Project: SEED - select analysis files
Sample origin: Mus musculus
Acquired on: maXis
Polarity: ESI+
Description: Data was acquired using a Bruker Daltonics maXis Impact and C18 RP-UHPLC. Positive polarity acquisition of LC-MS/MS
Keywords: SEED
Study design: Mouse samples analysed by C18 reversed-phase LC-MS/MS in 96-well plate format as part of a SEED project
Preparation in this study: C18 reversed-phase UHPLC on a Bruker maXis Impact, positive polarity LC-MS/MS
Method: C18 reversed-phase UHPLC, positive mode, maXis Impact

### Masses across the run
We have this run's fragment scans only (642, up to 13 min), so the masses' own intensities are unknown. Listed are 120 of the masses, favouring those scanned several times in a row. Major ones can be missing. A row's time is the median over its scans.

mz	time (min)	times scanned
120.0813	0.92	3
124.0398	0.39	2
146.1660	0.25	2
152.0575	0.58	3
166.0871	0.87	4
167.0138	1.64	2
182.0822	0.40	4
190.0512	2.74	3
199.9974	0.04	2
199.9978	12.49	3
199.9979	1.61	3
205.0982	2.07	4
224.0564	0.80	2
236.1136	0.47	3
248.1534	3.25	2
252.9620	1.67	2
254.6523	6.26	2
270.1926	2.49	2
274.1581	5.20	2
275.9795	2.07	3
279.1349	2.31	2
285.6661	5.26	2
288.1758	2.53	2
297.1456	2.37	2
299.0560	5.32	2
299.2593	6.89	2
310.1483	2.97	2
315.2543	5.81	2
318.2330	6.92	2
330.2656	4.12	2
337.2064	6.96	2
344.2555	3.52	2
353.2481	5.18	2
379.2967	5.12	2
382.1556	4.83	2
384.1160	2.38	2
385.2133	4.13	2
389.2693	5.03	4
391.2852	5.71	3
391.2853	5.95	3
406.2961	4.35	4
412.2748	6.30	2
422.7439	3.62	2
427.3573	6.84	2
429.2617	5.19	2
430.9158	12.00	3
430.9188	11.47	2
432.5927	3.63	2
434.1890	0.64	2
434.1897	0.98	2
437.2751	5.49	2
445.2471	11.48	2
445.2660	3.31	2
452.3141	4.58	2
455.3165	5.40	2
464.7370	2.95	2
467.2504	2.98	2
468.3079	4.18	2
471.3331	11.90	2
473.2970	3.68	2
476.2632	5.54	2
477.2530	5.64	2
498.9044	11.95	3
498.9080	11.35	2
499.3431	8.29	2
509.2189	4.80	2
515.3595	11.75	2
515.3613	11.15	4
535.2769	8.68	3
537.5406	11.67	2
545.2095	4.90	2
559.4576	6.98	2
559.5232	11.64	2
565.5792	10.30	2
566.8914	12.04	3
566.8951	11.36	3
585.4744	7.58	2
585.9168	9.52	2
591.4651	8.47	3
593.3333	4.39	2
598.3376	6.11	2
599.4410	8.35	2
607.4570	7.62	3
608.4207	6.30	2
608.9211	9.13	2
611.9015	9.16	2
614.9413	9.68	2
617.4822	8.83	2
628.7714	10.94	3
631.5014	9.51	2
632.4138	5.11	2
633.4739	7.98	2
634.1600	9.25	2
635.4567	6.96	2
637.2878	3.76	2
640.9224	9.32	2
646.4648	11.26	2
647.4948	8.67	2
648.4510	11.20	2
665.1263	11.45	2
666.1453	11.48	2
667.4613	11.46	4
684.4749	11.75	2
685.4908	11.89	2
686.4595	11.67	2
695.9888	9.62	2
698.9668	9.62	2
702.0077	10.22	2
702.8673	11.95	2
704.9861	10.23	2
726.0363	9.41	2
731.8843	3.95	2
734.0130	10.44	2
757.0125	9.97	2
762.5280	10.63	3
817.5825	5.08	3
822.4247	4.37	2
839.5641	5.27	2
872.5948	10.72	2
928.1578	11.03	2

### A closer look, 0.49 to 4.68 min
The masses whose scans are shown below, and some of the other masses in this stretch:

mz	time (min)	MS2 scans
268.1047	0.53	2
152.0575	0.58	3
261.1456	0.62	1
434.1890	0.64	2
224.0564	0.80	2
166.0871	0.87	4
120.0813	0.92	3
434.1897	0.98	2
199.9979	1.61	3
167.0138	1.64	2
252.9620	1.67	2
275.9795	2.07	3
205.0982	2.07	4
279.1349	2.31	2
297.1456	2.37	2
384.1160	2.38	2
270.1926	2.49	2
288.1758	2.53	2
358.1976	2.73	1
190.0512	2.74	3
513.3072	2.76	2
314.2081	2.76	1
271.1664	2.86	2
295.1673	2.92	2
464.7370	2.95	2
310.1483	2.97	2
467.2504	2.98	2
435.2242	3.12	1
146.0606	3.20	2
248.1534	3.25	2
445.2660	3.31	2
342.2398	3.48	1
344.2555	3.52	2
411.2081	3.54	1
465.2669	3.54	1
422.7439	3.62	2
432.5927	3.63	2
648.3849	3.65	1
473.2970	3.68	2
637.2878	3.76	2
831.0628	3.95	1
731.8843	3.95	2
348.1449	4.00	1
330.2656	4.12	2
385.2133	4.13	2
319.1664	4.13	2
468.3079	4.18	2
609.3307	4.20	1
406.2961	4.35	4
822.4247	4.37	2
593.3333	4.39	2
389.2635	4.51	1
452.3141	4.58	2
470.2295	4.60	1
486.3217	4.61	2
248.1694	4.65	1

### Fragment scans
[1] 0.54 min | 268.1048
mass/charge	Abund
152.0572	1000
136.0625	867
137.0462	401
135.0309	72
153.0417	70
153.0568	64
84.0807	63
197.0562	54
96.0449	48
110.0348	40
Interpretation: C10H14N5O4+; most likely C10H13N5O4 as [M+H]+. No structure assigned. Likely class: Purine nucleosides.
Chance of each structure for C10H13N5O4 [M+H]+:
2'-Deoxyguanosine, N=c1nc(O)c2ncn(C3CC(O)C(CO)O3)c2[nH]1 (14%)
other (86%)
Annotated peaks:
84.0807 C5H10N+ (C5H4N4O4 lost)
96.0449 C5H6NO+ (C5H8N4O3 lost)
110.0348 C4H4N3O+ (C6H10N2O3 lost)
135.0309 C5H3N4O+ (C5H11NO3 lost)
136.0625 C5H6N5+ (C5H8O4 lost)
137.0462 C5H5N4O+ (C5H9NO3 lost)
152.0572 C5H6N5O+ (C5H8O3 lost)
153.0417 C5H5N4O2+ (C5H9NO2 lost)
197.0562 C8H9N2O4+ (C2H5N3 lost)

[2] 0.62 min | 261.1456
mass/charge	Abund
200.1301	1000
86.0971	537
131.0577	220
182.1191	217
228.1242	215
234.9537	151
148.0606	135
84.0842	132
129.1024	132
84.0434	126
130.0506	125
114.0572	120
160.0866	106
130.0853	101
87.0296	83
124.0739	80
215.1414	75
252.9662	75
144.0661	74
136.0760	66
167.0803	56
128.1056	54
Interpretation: C11H21N2O5+; most likely C11H20N2O5 as [M+H]+. No structure assigned. Likely class: Carboxylic acids and derivatives.
Annotated peaks:
86.0971 C5H12N+ (C6H9NO5 lost)
129.1024 C6H13N2O+ (C5H8O4 lost)
130.0506 C5H8NO3+ (C6H13NO2 lost)
136.0760 C8H10NO+
144.0661 C6H10NO3+ (C5H11NO2 lost)
148.0606 C5H10NO4+ (C6H11NO lost)
182.1191 C10H16NO2+ (CH5NO3 lost)
200.1301 C10H18NO3+ (CH3NO2 lost)
215.1414 C10H19N2O3+ (CH2O2 lost)

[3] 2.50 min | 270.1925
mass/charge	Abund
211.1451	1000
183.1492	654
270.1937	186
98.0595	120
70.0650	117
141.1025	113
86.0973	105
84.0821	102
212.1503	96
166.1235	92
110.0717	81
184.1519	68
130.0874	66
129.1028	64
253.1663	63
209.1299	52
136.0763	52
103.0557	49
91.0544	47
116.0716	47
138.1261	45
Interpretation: C12H24N5O2+; most likely C12H23N5O2 as [M+H]+. No structure assigned. Likely class: Carboxylic acids and derivatives.
Chance of each structure for C12H23N5O2 [M+H]+:
cyclo(L-Leu-Arg), CC(C)CC1NC(=O)C(CCCNC(=N)N)NC1=O (44%)
CCC(C)C1NC(=O)C(CCCNC(=N)N)NC1=O (in silico) (7%)
other (49%)
Annotated peaks:
70.0650 C4H8N+
84.0821 C5H10N+ (C7H14N4O2 lost)
86.0973 C5H12N+ (C7H12N4O2 lost)
91.0544 C7H7+ (C5H17N5O2 lost)
98.0595 C5H8NO+ (C7H16N4O lost)
103.0557 C8H7+
110.0717 C5H8N3+ (C7H16N2O2 lost)
116.0716 C5H10NO2+ (C7H14N4 lost)
129.1028 C6H13N2O+ (C6H11N3O lost)
130.0874 C6H12NO2+ (C6H12N4 lost)
136.0763 C8H10NO+ (C4H14N4O lost)
141.1025 C7H13N2O+ (C5H11N3O lost)
166.1235 C10H16NO+ (C2H8N4O lost)
183.1492 C10H19N2O+ (C2H5N3O lost)
209.1299 C11H17N2O2+ (CH7N3 lost)
211.1451 C11H19N2O2+ (CH5N3 lost)
253.1663 C12H21N4O2+ (NH3 lost)
270.1937 C12H24N5O2+ precursor

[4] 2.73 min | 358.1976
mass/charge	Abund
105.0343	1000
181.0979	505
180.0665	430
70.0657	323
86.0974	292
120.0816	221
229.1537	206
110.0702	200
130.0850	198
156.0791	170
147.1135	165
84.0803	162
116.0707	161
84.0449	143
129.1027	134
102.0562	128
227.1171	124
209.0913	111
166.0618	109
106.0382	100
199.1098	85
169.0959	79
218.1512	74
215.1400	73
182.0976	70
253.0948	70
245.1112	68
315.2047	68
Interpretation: C16H28N3O6+; most likely C16H27N3O6 as [M+H]+. No structure assigned.
Annotated peaks:
70.0657 C4H8N+
84.0449 C4H6NO+
84.0803 C5H10N+
86.0974 C5H12N+
102.0562 C4H8NO2+
105.0343 C7H5O+
116.0707 C5H10NO2+
120.0816 C8H10N+
129.1027 C6H13N2O+
147.1135 C6H15N2O2+
166.0618 C7H8N3O2+ (C9H20O4 lost)
180.0665 C9H10NO3+ (C7H18N2O3 lost)
181.0979 C9H13N2O2+ (C7H15NO4 lost)
182.0976 C13H12N+
199.1098 C9H15N2O3+ (C7H13NO3 lost)
215.1400 C10H19N2O3+ (C6H9NO3 lost)
218.1512 C9H20N3O3+ (C7H8O3 lost)
227.1171 C11H17NO4+•

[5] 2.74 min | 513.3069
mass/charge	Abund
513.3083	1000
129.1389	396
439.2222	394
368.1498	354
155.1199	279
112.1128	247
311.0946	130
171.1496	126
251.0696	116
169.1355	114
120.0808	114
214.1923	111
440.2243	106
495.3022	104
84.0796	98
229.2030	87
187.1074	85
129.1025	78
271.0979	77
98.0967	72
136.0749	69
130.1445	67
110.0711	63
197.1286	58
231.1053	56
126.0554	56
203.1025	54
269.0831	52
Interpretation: Low-mass fragments fit 129.1389 C7H17N2+, 120.0808 C8H10N+, 112.1128 C7H14N+, 110.0711 C5H8N3+, 98.0967 C6H12N+. No confident formula. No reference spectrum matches.

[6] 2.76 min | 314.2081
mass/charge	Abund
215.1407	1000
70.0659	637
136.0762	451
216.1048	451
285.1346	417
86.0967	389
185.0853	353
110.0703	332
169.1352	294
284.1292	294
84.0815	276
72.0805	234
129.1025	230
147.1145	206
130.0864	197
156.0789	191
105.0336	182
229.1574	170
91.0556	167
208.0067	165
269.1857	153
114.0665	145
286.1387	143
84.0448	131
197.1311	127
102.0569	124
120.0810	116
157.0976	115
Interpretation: C15H28N3O4+; most likely C15H27N3O4 as [M+H]+. No structure assigned.
Chance of each structure for C15H27N3O4 [M+H]+:
Pro-Val-Val, CC(C)C(NC(=O)C(NC(=O)C1CCCN1)C(C)C)C(=O)O (8%)
Val-Pro-Val, CC(C)C(N)C(=O)N1CCCC1C(=O)NC(C(=O)O)C(C)C (7%)
other (85%)
Annotated peaks:
70.0659 C4H8N+
72.0805 C4H10N+
84.0448 C4H6NO+
84.0815 C5H10N+
86.0967 C5H12N+
91.0556 C7H7+
105.0336 C7H5O+
114.0665 C4H8N3O+
120.0810 C8H10N+ (C7H18N2O4 lost)
129.1025 C6H13N2O+ (C9H15NO3 lost)
130.0864 C6H12NO2+ (C9H16N2O2 lost)
136.0762 C8H10NO+ (C7H18N2O3 lost)
147.1145 C6H15N2O2+ (C9H13NO2 lost)
157.0976 C7H13N2O2+ (C8H15NO2 lost)
169.1352 C9H17N2O+ (C6H11NO3 lost)
185.0853 C12H11NO+•
215.1407 C10H19N2O3+ (C5H9NO lost)
229.1574 C14H19N3+•
269.1857 C14H25N2O3+ (CH3NO lost)

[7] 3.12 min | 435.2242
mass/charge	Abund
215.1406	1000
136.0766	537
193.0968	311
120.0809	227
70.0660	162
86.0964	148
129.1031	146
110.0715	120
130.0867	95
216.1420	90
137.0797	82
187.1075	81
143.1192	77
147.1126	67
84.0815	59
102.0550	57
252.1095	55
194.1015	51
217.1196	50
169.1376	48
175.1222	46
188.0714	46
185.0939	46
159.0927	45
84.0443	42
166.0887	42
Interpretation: C21H31N4O6+; most likely C21H30N4O6 as [M+H]+. No structure assigned.
Chance of each structure for C21H30N4O6 [M+H]+:
CC(C)C(NC(=O)C1CCCN1C(=O)C(Cc1ccc(O)cc1)NC(=O)CN)C(=O)O (in silico) (14%)
CC(C)C(NC(=O)C1CCCN1C(=O)CNC(=O)C(N)Cc1ccc(O)cc1)C(=O)O (in silico) (7%)
other (79%)
Annotated peaks:
70.0660 C4H8N+
84.0443 C4H6NO+
84.0815 C5H10N+
86.0964 C5H12N+
102.0550 C4H8NO2+
110.0715 C5H8N3+
120.0809 C8H10N+
129.1031 C6H13N2O+
130.0867 C6H12NO2+
136.0766 C8H10NO+
143.1192 C7H15N2O+
147.1126 C6H15N2O2+
159.0927 C10H11N2+
185.0939 C8H13N2O3+
187.1075 C8H15N2O3+
188.0714 C11H10NO2+
193.0968 C10H13N2O2+
215.1406 C10H19N2O3+
217.1196 C9H17N2O4+

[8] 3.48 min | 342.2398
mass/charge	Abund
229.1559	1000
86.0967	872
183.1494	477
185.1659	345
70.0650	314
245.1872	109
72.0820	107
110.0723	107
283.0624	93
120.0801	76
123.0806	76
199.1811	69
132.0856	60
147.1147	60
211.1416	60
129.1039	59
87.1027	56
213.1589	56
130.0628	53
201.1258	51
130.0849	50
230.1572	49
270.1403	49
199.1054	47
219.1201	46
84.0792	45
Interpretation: Tentative: diprotin A (C17H31N3O4, [M+H]+), CCC(C)C(N)C(=O)N1CCCC1C(=O)NC(C(=O)O)C(C)CC, or a close isomer. (Organic acids and derivatives > Carboxylic acids and derivatives).
Annotated peaks:
70.0650 C4H8N+
72.0820 C4H10N+
86.0967 C5H12N+
183.1494 C10H19N2O+ (C7H13NO3 lost)
229.1559 C11H21N2O3+ (C6H11NO lost)

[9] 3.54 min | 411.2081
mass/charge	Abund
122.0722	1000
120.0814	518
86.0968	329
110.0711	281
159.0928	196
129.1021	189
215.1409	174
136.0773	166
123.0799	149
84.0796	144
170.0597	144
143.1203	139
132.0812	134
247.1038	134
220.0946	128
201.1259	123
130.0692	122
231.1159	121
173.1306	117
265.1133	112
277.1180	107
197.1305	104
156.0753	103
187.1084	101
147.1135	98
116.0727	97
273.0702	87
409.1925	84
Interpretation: Low-mass fragments fit 136.0773 C8H10NO+, 132.0812 C9H10N+, 120.0814 C8H10N+, 110.0711 C5H8N3+, 86.0968 C5H12N+. No confident formula. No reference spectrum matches.

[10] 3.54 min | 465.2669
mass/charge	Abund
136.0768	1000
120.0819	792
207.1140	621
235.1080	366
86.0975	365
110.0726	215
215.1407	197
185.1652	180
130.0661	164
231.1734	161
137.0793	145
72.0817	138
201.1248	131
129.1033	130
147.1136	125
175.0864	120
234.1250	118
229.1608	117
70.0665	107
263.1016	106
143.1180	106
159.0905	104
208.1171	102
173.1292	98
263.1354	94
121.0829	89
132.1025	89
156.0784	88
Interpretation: Low-mass fragments fit 136.0768 C8H10NO+, 130.0661 C9H8N+, 129.1033 C6H13N2O+, 120.0819 C8H10N+, 86.0975 C5H12N+, 72.0817 C4H10N+. No confident formula. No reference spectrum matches.

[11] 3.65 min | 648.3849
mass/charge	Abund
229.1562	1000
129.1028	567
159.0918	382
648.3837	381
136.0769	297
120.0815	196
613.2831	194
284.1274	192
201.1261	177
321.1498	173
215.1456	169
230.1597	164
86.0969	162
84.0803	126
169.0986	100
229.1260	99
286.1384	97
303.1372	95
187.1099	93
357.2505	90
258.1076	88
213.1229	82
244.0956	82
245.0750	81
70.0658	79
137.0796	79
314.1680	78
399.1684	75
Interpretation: Low-mass fragments fit 159.0918 C10H11N2+, 136.0769 C8H10NO+, 120.0815 C8H10N+, 86.0969 C5H12N+, 84.0803 C5H10N+, 70.0658 C4H8N+. No confident formula. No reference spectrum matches.

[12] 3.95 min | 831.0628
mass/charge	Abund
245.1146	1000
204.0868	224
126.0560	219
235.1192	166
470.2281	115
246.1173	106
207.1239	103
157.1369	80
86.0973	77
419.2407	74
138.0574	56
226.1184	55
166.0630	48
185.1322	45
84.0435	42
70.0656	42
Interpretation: Low-mass fragments fit 126.0560 C6H8NO2+, 86.0973 C5H12N+. No confident formula. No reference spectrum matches.

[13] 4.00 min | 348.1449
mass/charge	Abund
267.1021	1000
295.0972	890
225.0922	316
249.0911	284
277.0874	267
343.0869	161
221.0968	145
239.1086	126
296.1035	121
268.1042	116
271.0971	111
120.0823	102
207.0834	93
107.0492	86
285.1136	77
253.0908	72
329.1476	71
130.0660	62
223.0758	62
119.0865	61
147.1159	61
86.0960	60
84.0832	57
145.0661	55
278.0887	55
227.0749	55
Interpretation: C18H22NO6+; most likely C18H18O6 as [M+NH4]+. No structure assigned.
Annotated peaks:
107.0492 C7H7O+
119.0865 C9H11+
145.0661 C10H9O+
221.0968 C16H13O+
223.0758 C15H11O2+
225.0922 C15H13O2+ (C3H9NO4 lost)
239.1086 C16H15O2+ (C2H7NO4 lost)
249.0911 C17H13O2+
267.1021 C17H15O3+
271.0971 C16H15O4+ (C2H7NO2 lost)
277.0874 C18H13O3+
285.1136 C17H17O4+ (CH5NO2 lost)
295.0972 C18H15O4+ (2 H2O + NH3 lost)

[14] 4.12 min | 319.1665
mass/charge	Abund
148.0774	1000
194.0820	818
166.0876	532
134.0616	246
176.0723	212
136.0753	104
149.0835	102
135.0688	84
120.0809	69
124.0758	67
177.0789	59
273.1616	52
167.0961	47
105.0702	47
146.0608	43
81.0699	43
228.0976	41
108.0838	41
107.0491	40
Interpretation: C17H23N2O4+; most likely C17H22N2O4 as [M+H]+. No structure assigned.
Annotated peaks:
81.0699 C6H9+
105.0702 C8H9+
107.0491 C7H7O+
120.0809 C8H10N+ (C9H13NO4 lost)
124.0758 C7H10NO+ (C10H13NO3 lost)
134.0616 C8H8NO+ (C9H15NO3 lost)
136.0753 C8H10NO+ (C9H13NO3 lost)
146.0608 C9H8NO+ (C8H15NO3 lost)
148.0774 C9H10NO+ (C8H13NO3 lost)
166.0876 C9H12NO2+ (C8H11NO2 lost)
176.0723 C10H10NO2+ (C7H13NO2 lost)
194.0820 C10H12NO3+ (C7H11NO lost)
273.1616 C16H21N2O2+ (CH2O2 lost)

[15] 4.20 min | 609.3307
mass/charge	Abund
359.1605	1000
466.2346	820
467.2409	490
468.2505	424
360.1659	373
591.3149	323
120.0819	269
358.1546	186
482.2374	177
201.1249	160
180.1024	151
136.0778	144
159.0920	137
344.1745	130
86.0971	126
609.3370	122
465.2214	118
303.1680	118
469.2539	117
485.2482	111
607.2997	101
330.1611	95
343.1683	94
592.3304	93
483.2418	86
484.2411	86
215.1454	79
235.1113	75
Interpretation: C33H45N4O7+; most likely C33H44N4O7 as [M+H]+. No structure assigned. Likely class: Tetrapyrroles and derivatives.
Annotated peaks:
86.0971 C5H12N+
120.0819 C8H10N+
159.0920 C10H11N2+
180.1024 C10H14NO2+
201.1249 C9H17N2O3+
215.1454 C15H19O+
303.1680 C12H23N4O5+
330.1611 C21H20N3O+
343.1683 C19H23N2O4+
344.1745 C19H24N2O4+•
359.1605 C19H23N2O5+
465.2214 C30H29N2O3+
466.2346 C26H32N3O5+ (C7H13NO2 lost)
467.2409 C26H33N3O5+•
468.2505 C26H34N3O5+ (C7H11NO2 lost)
482.2374 C31H32NO4+
485.2482 C30H33N2O4+
609.3370 C33H45N4O7+ precursor

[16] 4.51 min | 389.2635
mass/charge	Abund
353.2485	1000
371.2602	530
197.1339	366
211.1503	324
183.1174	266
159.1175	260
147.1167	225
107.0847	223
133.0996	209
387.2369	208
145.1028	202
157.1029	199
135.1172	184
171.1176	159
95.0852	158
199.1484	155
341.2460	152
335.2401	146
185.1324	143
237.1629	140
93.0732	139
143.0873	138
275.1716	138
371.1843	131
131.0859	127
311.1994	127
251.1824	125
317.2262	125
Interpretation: Low-mass fragments fit 171.1176 C13H15+, 159.1175 C12H15+, 157.1029 C12H13+, 147.1167 C11H15+, 145.1028 C11H13+, 135.1172 C10H15+, 131.0859 C10H11+, 95.0852 C7H11+. No confident formula. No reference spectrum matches.

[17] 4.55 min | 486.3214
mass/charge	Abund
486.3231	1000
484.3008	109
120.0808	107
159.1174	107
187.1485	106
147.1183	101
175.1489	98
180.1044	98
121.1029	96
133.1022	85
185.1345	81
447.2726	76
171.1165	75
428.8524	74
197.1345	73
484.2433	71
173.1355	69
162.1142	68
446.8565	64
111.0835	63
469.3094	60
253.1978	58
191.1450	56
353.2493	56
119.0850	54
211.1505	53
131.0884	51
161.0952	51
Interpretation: Best ion formula, uncertain: C29H44NO5+. This scan alone may not settle the call.
Annotated peaks:
119.0850 C9H11+
120.0808 C8H10N+
133.1022 C10H13+
147.1183 C11H15+
159.1174 C12H15+
162.1142 C7H16NO3+
171.1165 C13H15+
175.1489 C13H19+
185.1345 C14H17+
187.1485 C14H19+
191.1450 C13H19O+
197.1345 C15H17+
211.1505 C16H19+
253.1978 C19H25+
353.2493 C24H33O2+ (C5H11NO3 lost)
486.3231 C29H44NO5+ precursor

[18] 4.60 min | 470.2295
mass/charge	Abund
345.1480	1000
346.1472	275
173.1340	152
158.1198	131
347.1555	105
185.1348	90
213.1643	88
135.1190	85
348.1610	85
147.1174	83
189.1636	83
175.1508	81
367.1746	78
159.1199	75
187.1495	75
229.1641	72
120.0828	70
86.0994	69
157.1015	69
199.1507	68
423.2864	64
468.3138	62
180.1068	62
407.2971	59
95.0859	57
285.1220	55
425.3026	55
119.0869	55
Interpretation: Low-mass fragments fit 173.1340 C13H17+, 157.1015 C12H13+, 147.1174 C11H15+, 119.0869 C9H11+, 95.0859 C7H11+. No confident formula. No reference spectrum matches.

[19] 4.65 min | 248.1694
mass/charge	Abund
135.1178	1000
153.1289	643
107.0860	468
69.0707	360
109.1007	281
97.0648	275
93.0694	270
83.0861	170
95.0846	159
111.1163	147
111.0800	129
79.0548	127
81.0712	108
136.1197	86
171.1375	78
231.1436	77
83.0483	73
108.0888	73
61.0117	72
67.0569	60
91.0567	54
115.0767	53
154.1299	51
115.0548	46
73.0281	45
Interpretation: Ranked ion formulas (unconfirmed): C12H26NO2S+, score 0.72. The first would be C12H25NO2S as [M+H]+. If C12H26NO2S+: fragments: 231.1436 C12H23O2S+, 153.1289 C10H17O+, 135.1178 C10H15+, 115.0767 C6H11O2+, 111.1163 C8H15+, 111.0800 C7H11O+, 109.1007 C8H13+, 107.0860 C8H11+, 97.0648 C6H9O+, 93.0694 C7H9+, 83.0861 C6H11+, 81.0712 C6H9+, 79.0548 C6H7+, 73.0281 C3H5O2+, 69.0707 C5H9+, 61.0117 C2H5S+. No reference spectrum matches.

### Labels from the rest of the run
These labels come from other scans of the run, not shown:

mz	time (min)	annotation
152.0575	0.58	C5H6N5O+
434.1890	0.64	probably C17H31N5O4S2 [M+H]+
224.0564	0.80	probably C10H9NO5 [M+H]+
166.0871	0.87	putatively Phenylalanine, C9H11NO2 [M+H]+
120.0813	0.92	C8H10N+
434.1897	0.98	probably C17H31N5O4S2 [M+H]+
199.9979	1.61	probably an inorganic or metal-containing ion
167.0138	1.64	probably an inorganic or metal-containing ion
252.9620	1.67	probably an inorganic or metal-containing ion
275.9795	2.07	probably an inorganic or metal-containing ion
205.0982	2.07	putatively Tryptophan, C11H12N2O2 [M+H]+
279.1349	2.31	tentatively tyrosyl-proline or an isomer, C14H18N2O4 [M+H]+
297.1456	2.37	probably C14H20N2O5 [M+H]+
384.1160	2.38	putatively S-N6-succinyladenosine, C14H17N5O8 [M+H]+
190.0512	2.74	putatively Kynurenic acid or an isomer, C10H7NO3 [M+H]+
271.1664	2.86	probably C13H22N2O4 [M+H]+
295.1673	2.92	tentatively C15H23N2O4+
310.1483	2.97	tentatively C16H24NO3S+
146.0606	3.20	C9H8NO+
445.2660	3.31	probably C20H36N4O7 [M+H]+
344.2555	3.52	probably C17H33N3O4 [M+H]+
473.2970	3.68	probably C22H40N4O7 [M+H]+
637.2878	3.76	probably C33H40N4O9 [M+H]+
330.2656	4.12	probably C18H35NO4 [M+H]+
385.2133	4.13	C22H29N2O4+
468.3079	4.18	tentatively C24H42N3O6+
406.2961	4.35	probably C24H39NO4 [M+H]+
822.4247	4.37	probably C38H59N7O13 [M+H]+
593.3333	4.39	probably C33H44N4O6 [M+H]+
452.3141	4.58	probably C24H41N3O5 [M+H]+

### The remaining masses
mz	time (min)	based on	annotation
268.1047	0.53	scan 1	probably C10H13N5O4 [M+H]+
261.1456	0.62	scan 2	probably C11H20N2O5 [M+H]+
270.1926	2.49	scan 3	probably C12H23N5O2 [M+H]+
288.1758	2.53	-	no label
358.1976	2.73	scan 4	probably C16H27N3O6 [M+H]+
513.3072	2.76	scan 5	no label
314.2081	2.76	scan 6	probably C15H27N3O4 [M+H]+
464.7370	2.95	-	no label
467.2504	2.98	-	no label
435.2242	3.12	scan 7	probably C21H30N4O6 [M+H]+
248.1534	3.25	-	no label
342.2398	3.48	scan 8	tentatively diprotin A or an isomer, C17H31N3O4 [M+H]+
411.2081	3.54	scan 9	no label
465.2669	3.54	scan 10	no label
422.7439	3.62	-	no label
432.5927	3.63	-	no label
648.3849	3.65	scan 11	no label
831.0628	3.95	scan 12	no label
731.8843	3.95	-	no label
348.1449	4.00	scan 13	probably C18H18O6 [M+NH4]+
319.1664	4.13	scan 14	probably C17H22N2O4 [M+H]+
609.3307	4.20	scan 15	probably C33H44N4O7 [M+H]+
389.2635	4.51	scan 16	no label
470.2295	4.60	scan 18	no label
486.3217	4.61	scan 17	tentatively C29H44NO5+
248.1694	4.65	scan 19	no label